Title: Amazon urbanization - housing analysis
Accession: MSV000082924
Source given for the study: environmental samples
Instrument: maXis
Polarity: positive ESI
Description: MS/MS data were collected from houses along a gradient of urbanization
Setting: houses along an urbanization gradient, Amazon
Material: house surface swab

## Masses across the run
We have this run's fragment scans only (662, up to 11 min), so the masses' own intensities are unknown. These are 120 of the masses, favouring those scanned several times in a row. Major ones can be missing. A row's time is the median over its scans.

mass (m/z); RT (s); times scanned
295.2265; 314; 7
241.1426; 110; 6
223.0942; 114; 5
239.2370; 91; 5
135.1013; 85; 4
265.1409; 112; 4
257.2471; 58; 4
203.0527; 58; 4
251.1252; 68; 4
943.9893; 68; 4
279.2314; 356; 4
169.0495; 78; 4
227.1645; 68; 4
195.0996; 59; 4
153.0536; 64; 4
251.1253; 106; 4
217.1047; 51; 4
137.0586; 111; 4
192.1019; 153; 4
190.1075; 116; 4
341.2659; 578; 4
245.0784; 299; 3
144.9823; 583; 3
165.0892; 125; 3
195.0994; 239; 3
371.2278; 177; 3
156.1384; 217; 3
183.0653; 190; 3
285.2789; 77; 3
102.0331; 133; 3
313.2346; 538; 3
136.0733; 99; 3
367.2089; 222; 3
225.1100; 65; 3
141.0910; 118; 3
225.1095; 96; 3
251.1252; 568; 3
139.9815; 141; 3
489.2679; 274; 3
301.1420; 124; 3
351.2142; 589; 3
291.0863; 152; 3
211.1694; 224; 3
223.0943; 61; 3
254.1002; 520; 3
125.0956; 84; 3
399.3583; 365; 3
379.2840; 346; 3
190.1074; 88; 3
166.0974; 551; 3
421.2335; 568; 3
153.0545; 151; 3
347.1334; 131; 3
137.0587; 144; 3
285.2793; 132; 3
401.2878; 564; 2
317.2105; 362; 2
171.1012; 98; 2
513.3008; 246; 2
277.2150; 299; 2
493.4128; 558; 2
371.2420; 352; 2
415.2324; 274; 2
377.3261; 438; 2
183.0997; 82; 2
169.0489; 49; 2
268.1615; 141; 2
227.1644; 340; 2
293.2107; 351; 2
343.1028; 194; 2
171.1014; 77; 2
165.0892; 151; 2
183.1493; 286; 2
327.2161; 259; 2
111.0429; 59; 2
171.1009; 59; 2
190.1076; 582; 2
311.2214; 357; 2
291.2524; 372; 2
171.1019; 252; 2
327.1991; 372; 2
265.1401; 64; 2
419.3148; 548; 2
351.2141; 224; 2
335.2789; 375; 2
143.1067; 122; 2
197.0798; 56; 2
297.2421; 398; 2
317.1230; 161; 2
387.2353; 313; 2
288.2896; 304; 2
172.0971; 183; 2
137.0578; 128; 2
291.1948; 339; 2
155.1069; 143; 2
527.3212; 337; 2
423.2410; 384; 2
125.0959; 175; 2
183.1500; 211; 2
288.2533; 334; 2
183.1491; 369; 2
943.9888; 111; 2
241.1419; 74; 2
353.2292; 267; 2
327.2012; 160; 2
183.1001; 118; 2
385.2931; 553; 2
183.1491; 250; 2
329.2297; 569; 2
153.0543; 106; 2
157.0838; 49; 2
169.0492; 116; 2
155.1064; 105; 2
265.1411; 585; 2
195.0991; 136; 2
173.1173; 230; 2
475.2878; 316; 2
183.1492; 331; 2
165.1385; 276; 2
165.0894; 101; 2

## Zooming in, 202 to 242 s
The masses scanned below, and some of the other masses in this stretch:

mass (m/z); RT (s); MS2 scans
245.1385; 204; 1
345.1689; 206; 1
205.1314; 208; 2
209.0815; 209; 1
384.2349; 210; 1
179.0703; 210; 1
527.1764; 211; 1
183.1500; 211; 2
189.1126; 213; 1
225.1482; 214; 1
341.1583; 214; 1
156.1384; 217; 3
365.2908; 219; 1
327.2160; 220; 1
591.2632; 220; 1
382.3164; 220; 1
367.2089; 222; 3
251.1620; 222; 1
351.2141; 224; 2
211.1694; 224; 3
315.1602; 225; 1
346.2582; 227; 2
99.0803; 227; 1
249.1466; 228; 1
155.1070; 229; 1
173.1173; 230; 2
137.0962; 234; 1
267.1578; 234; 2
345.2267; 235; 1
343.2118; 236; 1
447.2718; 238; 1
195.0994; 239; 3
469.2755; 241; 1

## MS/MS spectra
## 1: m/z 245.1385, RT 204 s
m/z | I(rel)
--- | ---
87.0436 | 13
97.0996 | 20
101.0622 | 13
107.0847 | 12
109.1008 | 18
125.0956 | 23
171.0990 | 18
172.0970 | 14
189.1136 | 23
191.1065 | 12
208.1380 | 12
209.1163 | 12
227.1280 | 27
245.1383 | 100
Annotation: Tentative composition C12H21O5+.

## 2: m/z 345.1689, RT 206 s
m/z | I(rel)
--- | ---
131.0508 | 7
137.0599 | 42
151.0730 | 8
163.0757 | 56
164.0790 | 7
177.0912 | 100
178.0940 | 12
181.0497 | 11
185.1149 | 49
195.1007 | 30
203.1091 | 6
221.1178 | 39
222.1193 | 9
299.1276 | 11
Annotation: Ion C20H25O5+, likely [M+H]+ of C20H24O5; structure open. Estimated probability 0.88.
Annotated peaks: 137.0599 C8H9O2+; 163.0757 C10H11O2+ (loss of C10H14O3); 177.0912 C11H13O2+ (loss of C9H12O3); 181.0497 C9H9O4+ (loss of C11H16O); 195.1007 C11H15O3+ (loss of C9H10O2); 221.1178 C13H17O3+ (loss of C7H8O2); 299.1276 C18H19O4+ (loss of C2H6O)

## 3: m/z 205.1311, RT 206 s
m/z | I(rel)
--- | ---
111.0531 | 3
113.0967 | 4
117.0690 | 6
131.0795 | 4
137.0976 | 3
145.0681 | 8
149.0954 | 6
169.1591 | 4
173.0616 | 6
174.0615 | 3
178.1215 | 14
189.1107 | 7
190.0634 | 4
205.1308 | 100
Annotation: Ion formula C10H18N2NaO+; adduct and structure open. This ion alone may not settle the call.

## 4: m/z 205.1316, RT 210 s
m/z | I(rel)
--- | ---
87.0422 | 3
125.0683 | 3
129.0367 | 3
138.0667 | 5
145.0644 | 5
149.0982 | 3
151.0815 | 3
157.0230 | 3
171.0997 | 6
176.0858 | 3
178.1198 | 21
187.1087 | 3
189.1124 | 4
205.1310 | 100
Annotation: Ion formula C10H18N2NaO+; adduct and structure open. This ion alone may not settle the call.

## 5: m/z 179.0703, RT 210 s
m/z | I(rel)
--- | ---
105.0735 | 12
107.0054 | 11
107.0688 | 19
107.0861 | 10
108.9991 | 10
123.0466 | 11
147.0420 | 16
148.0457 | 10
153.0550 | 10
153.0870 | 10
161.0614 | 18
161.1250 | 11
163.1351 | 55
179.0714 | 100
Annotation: Tentative composition C10H11O3+.

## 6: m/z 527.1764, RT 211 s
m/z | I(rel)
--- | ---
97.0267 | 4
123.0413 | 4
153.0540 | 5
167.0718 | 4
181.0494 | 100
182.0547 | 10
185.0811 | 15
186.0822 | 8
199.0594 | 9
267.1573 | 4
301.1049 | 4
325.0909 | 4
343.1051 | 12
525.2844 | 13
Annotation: Tentatively COc1cc(C(=O)OCC2OC(Oc3cc(OC)c(OC)c(OC)c3)C(O)C(O)C2O)cc(OC)c1O or a related isomer (C24H30O13, [M+H]+). Estimated probability 0.52.
Candidates for C24H30O13 [M+H]+, with the chance of each: COc1cc(C(=O)OCC2OC(Oc3cc(OC)c(OC)c(OC)c3)C(O)C(O)C2O)cc(OC)c1O 12%; COc1cc(OC)c(OC2OC(COC(=O)c3cc(OC)c(O)c(OC)c3)C(O)C(O)C2O)c(OC)c1 (in silico) 4%; other 84%
Annotated peaks: 153.0540 C8H9O3+; 181.0494 C9H9O4+; 185.0811 C9H13O4+; 199.0594 C9H11O5+; 325.0909 C15H17O8+

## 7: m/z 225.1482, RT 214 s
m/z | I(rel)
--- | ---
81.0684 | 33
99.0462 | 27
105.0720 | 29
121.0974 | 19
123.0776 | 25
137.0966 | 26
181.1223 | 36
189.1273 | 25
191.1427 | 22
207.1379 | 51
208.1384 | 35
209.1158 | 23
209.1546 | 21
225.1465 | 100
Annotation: Tentative composition C13H21O3+.

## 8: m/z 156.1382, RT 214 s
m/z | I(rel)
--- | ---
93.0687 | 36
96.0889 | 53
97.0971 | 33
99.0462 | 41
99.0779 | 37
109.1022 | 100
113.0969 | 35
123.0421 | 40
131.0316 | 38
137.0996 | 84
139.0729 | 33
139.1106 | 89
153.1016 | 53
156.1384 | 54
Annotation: Tentative composition C9H18NO+. Some main peaks are unassigned, so the spectrum may be mixed.

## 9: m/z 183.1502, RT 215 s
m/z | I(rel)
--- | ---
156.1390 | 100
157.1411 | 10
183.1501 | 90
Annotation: Ion C10H19N2O+, likely [M+H]+ of C10H18N2O; structure open. Estimated probability 0.96.
Candidates for C10H18N2O [M+H]+, with the chance of each: 2-methyl-2-(oxolan-2-ylmethylamino)butanenitrile, CCC(C)(C#N)NCC1CCCO1 4%; 2-(oxolan-2-ylmethylamino)pentanenitrile, CCCC(C#N)NCC1CCCO1 3%; CN(CC1CCCO1)C(C)(C)C#N 3%; other 90%
Annotated peaks: 156.1390 C9H18NO+ (loss of HCN); 183.1501 precursor

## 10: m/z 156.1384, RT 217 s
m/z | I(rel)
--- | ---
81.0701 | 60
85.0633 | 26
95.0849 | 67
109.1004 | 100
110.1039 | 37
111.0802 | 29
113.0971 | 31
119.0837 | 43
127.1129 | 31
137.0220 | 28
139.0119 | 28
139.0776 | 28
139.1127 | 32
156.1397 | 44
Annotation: Tentative composition C9H18NO+.

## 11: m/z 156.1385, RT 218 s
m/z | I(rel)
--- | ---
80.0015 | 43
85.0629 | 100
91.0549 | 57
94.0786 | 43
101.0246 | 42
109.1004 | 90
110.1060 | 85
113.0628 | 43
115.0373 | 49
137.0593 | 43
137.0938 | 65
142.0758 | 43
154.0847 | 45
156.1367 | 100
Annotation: Tentative composition C9H18NO+. Some main peaks are unassigned, so the spectrum may be mixed.

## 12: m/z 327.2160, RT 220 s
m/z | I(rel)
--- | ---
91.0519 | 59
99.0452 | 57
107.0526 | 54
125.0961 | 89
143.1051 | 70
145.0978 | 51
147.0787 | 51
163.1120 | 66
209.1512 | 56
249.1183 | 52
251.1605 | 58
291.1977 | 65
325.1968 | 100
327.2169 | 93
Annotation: Tentative composition C18H31O5+. A better scan would help confirm this. Some main peaks are unassigned, so the spectrum may be mixed.

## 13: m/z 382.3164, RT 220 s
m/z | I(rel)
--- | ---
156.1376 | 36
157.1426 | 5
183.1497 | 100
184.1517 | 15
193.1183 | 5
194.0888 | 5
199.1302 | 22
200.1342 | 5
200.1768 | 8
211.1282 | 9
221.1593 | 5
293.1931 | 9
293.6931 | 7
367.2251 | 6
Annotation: Tentative composition C20H40N5O2+. This ion alone may not settle the call. Estimated probability 0.74.
Annotated peaks: 156.1376 C9H18NO+; 183.1497 C10H19N2O+ (loss of C10H21N3O)

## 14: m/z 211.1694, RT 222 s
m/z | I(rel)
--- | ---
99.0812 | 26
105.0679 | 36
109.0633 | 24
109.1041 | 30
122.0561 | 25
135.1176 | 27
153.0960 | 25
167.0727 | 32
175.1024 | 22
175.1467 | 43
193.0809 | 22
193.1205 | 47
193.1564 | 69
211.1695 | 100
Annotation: Tentative composition C13H23O2+. Some main peaks are unassigned, so the spectrum may be mixed.

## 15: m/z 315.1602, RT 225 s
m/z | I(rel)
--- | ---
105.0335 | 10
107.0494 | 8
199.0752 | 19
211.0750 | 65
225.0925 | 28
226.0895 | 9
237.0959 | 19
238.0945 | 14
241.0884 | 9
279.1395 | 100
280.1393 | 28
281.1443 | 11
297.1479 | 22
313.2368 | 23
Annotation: Tentatively Oc1ccc2cc1Oc1ccc(cc1)CCC(O)CC(O)CC2 or a related isomer (C19H22O4, [M+H]+). Estimated probability 0.50.
Candidates for C19H22O4 [M+H]+, with the chance of each: Oc1ccc2cc1Oc1ccc(cc1)CCC(O)CC(O)CC2 16%; Oc1ccc2cc1Oc1ccc(cc1)CCCCC(O)C(O)C2 (in silico) 4%; Oc1ccc2cc1Oc1ccc(cc1)C(O)CCCC(O)CC2 4%; Oc1ccc2cc1Oc1ccc(cc1)C(O)CC(O)CCCC2 3%; other 73%
Annotated peaks: 105.0335 C7H5O+; 107.0494 C7H7O+; 199.0752 C13H11O2+ (loss of C6H12O2); 211.0750 C14H11O2+ (loss of C5H12O2); 225.0925 C15H13O2+ (loss of C4H10O2); 279.1395 C19H19O2+ (loss of 2 H2O); 297.1479 C19H21O3+ (loss of H2O)

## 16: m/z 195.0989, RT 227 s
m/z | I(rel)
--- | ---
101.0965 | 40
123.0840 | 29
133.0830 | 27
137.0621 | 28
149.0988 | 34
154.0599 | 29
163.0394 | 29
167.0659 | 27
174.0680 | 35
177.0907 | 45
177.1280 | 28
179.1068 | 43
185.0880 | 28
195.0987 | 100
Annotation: Ion formula C9H16NaO3+; adduct and structure open. This ion alone may not settle the call. Some main peaks are unassigned, so the spectrum may be mixed.

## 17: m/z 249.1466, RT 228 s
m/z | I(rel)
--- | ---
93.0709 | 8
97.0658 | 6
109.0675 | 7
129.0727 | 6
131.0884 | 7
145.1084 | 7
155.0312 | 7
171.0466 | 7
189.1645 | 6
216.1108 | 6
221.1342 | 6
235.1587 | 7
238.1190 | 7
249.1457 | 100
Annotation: Tentative composition C13H22NaO3+. This ion alone may not settle the call.

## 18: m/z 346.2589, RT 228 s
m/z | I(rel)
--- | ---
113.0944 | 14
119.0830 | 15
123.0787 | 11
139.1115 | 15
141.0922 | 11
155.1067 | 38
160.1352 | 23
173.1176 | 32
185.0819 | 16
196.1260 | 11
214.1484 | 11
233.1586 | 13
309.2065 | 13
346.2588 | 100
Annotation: Tentative composition C18H36NO5+. The call may need more than this one scan.

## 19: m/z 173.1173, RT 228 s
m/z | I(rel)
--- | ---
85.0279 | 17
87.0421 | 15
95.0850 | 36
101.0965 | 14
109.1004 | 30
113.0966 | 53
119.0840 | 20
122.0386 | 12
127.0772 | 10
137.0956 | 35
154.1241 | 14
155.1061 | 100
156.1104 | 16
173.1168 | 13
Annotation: Ion C9H17O3+, likely [M+H]+ of C9H16O3; structure open. Estimated probability 0.85.
Annotated peaks: 85.0279 C4H5O2+ (loss of C5H12O); 95.0850 C7H11+ (loss of C2H6O3); 101.0965 C6H13O+ (loss of C3H4O2); 109.1004 C8H13+ (loss of CH2O2 + H2O); 113.0966 C7H13O+ (loss of C2H4O2); 137.0956 C9H13O+ (loss of 2 H2O); 155.1061 C9H15O2+ (loss of H2O); 173.1168 precursor

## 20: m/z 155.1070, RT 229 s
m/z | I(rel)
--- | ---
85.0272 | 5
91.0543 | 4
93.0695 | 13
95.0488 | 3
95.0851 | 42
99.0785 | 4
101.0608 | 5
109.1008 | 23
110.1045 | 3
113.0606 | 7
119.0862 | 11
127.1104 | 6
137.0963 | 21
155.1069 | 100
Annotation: Comes out with scan 19, and together they fit one molecule, C9H16O3, as [M+H]+ there and [M+H-H2O]+ here. That would make the ion C9H15O2+.
Candidates for C9H14O2 [M+H]+, with the chance of each: 5-pent-1-enyloxolan-2-one, CCCC=CC1CCC(=O)O1 14%; 5-(3-methylbut-1-enyl)oxolan-2-one, CC(C)C=CC1CCC(=O)O1 4%; other 82%
Annotated peaks: 85.0272 C4H5O2+ (loss of C5H10); 91.0543 C7H7+; 93.0695 C7H9+ (loss of C2H6O2); 95.0488 C6H7O+ (loss of C3H8O); 95.0851 C7H11+ (loss of C2H4O2); 101.0608 C5H9O2+ (loss of C4H6); 109.1008 C8H13+ (loss of CH2O2); 113.0606 C6H9O2+ (loss of C3H6); 119.0862 C9H11+ (loss of 2 H2O); 127.1104 C8H15O+ (loss of CO); 137.0963 C9H13O+ (loss of H2O); 155.1069 precursor

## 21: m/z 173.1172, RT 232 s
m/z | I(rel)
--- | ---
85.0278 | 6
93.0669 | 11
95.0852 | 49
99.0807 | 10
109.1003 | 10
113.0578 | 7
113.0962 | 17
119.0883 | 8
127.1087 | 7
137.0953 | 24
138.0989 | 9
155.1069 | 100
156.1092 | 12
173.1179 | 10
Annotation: Ion C9H17O3+, likely [M+H]+ of C9H16O3; structure open. Estimated probability 0.93.
Candidates for C9H16O3 [M+H]+, with the chance of each: 4-oxononanoic acid, CCCCCC(=O)CCC(=O)O 20%; 6-(2-hydroxybutyl)oxan-2-one, CCC(O)CC1CCCC(=O)O1 6%; other 74%
Annotated peaks: 85.0278 C4H5O2+ (loss of C5H12O); 95.0852 C7H11+ (loss of C2H6O3); 99.0807 C6H11O+ (loss of C3H6O2); 109.1003 C8H13+ (loss of CH2O2 + H2O); 113.0962 C7H13O+ (loss of C2H4O2); 137.0953 C9H13O+ (loss of 2 H2O); 155.1069 C9H15O2+ (loss of H2O); 173.1179 precursor

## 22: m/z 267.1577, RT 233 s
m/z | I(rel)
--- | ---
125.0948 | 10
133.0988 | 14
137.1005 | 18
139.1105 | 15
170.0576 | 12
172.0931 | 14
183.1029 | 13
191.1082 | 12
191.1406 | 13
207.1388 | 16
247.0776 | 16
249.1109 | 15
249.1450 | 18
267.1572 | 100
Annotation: Tentative composition C15H23O4+. A better scan would help confirm this.

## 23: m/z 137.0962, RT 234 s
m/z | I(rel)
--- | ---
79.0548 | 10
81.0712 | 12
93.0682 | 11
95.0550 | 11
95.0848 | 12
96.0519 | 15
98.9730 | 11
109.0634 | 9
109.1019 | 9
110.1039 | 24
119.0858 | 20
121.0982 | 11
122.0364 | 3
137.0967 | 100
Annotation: Elutes with scan 19, and together they fit one molecule, C9H16O3, as [M+H]+ there and [M+H-2H2O]+ here. That would make the ion C9H13O+.

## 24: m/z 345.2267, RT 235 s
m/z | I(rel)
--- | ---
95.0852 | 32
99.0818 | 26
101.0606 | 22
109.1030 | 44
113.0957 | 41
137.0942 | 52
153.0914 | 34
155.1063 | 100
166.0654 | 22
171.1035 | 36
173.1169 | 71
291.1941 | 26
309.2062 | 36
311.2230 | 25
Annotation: Appears at about the same time as scan 19, and together they fit one molecule, C9H16O3, as [M+H]+ there and [2M+H]+ here. The ion is then C18H33O6+.

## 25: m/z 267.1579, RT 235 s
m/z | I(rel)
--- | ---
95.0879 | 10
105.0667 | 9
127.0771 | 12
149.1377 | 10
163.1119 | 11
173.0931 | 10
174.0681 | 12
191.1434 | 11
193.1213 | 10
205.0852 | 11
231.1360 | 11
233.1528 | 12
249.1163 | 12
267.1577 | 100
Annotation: Tentative composition C15H23O4+. A better scan would help confirm this.

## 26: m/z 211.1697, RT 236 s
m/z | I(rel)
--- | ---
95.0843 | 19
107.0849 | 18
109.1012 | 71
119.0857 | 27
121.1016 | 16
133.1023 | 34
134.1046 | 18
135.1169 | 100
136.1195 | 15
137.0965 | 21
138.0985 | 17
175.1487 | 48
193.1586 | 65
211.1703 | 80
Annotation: Ion C13H23O2+, likely [M+H]+ of C13H22O2; structure open. Estimated probability 0.78.
Annotated peaks: 95.0843 C7H11+ (loss of C6H12O2); 107.0849 C8H11+ (loss of C5H12O2); 109.1012 C8H13+ (loss of C5H10O2); 121.1016 C9H13+ (loss of C4H10O2); 133.1023 C10H13+; 135.1169 C10H15+ (loss of C3H8O2); 137.0965 C9H13O+ (loss of C4H10O); 175.1487 C13H19+ (loss of 2 H2O); 193.1586 C13H21O+ (loss of H2O); 211.1703 precursor

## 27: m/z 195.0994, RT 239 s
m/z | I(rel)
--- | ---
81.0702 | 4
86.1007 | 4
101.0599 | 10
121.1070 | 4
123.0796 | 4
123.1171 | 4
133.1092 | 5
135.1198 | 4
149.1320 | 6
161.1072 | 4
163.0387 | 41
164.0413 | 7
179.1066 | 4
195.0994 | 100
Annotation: Tentative composition C9H16NaO3+. This ion alone may not settle the call.

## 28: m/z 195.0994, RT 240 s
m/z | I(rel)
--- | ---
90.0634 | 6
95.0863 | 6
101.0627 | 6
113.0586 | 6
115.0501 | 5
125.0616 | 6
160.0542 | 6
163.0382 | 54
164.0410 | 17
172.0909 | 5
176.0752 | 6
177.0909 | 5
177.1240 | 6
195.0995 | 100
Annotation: Tentative composition C9H16NaO3+. This ion alone may not settle the call.

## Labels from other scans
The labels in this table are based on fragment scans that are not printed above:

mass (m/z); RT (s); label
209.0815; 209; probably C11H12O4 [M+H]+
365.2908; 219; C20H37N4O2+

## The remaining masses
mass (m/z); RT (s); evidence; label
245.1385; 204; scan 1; tentatively C12H21O5+
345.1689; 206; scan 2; probably C20H24O5 [M+H]+
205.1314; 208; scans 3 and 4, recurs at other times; probably C10H18N2NaO+ (perhaps background, or a peak's tail)
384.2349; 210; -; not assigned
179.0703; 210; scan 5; tentatively C10H11O3+
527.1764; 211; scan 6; tentatively COc1cc(C(=O)OCC2OC(Oc3cc(OC)c(OC)c(OC)c3)C(O)C(O)C2O)cc(OC)c1O or an isomer, C24H30O13 [M+H]+
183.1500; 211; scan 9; probably C10H18N2O [M+H]+
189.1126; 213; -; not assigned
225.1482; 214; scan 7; tentatively C13H21O3+
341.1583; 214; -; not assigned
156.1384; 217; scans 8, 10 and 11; tentatively C9H18NO+ (the spectrum may be mixed)
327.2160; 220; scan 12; tentatively C18H31O5+ (the spectrum may be mixed)
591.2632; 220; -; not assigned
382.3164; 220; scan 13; tentatively C20H40N5O2+
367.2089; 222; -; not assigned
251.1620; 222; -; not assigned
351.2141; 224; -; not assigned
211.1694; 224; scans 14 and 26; probably C13H22O2 [M+H]+
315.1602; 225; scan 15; tentatively Oc1ccc2cc1Oc1ccc(cc1)CCC(O)CC(O)CC2 or an isomer, C19H22O4 [M+H]+
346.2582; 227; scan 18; tentatively C18H36NO5+
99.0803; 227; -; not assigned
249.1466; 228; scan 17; tentatively C13H22NaO3+
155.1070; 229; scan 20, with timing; probably [M+H-H2O]+ of the molecule that gives 173.1173 (C9H16O3)
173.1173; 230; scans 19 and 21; probably C9H16O3 [M+H]+
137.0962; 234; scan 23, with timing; probably [M+H-2H2O]+ of the molecule that gives 173.1173 (C9H16O3)
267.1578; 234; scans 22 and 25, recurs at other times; tentatively C15H23O4+ (perhaps background, or a peak's tail)
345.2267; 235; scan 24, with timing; probably [2M+H]+ of the molecule that gives 173.1173 (C9H16O3)
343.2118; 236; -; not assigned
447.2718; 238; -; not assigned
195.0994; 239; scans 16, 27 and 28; probably C9H16NaO3+ (the spectrum may be mixed)
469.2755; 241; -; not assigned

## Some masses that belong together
- At 230 s, 4 masses probably come from one molecule, C9H16O3: 173.1173 [M+H]+, 155.1070 [M+H-H2O]+, 137.0962 [M+H-2H2O]+ and 345.2267 [2M+H]+.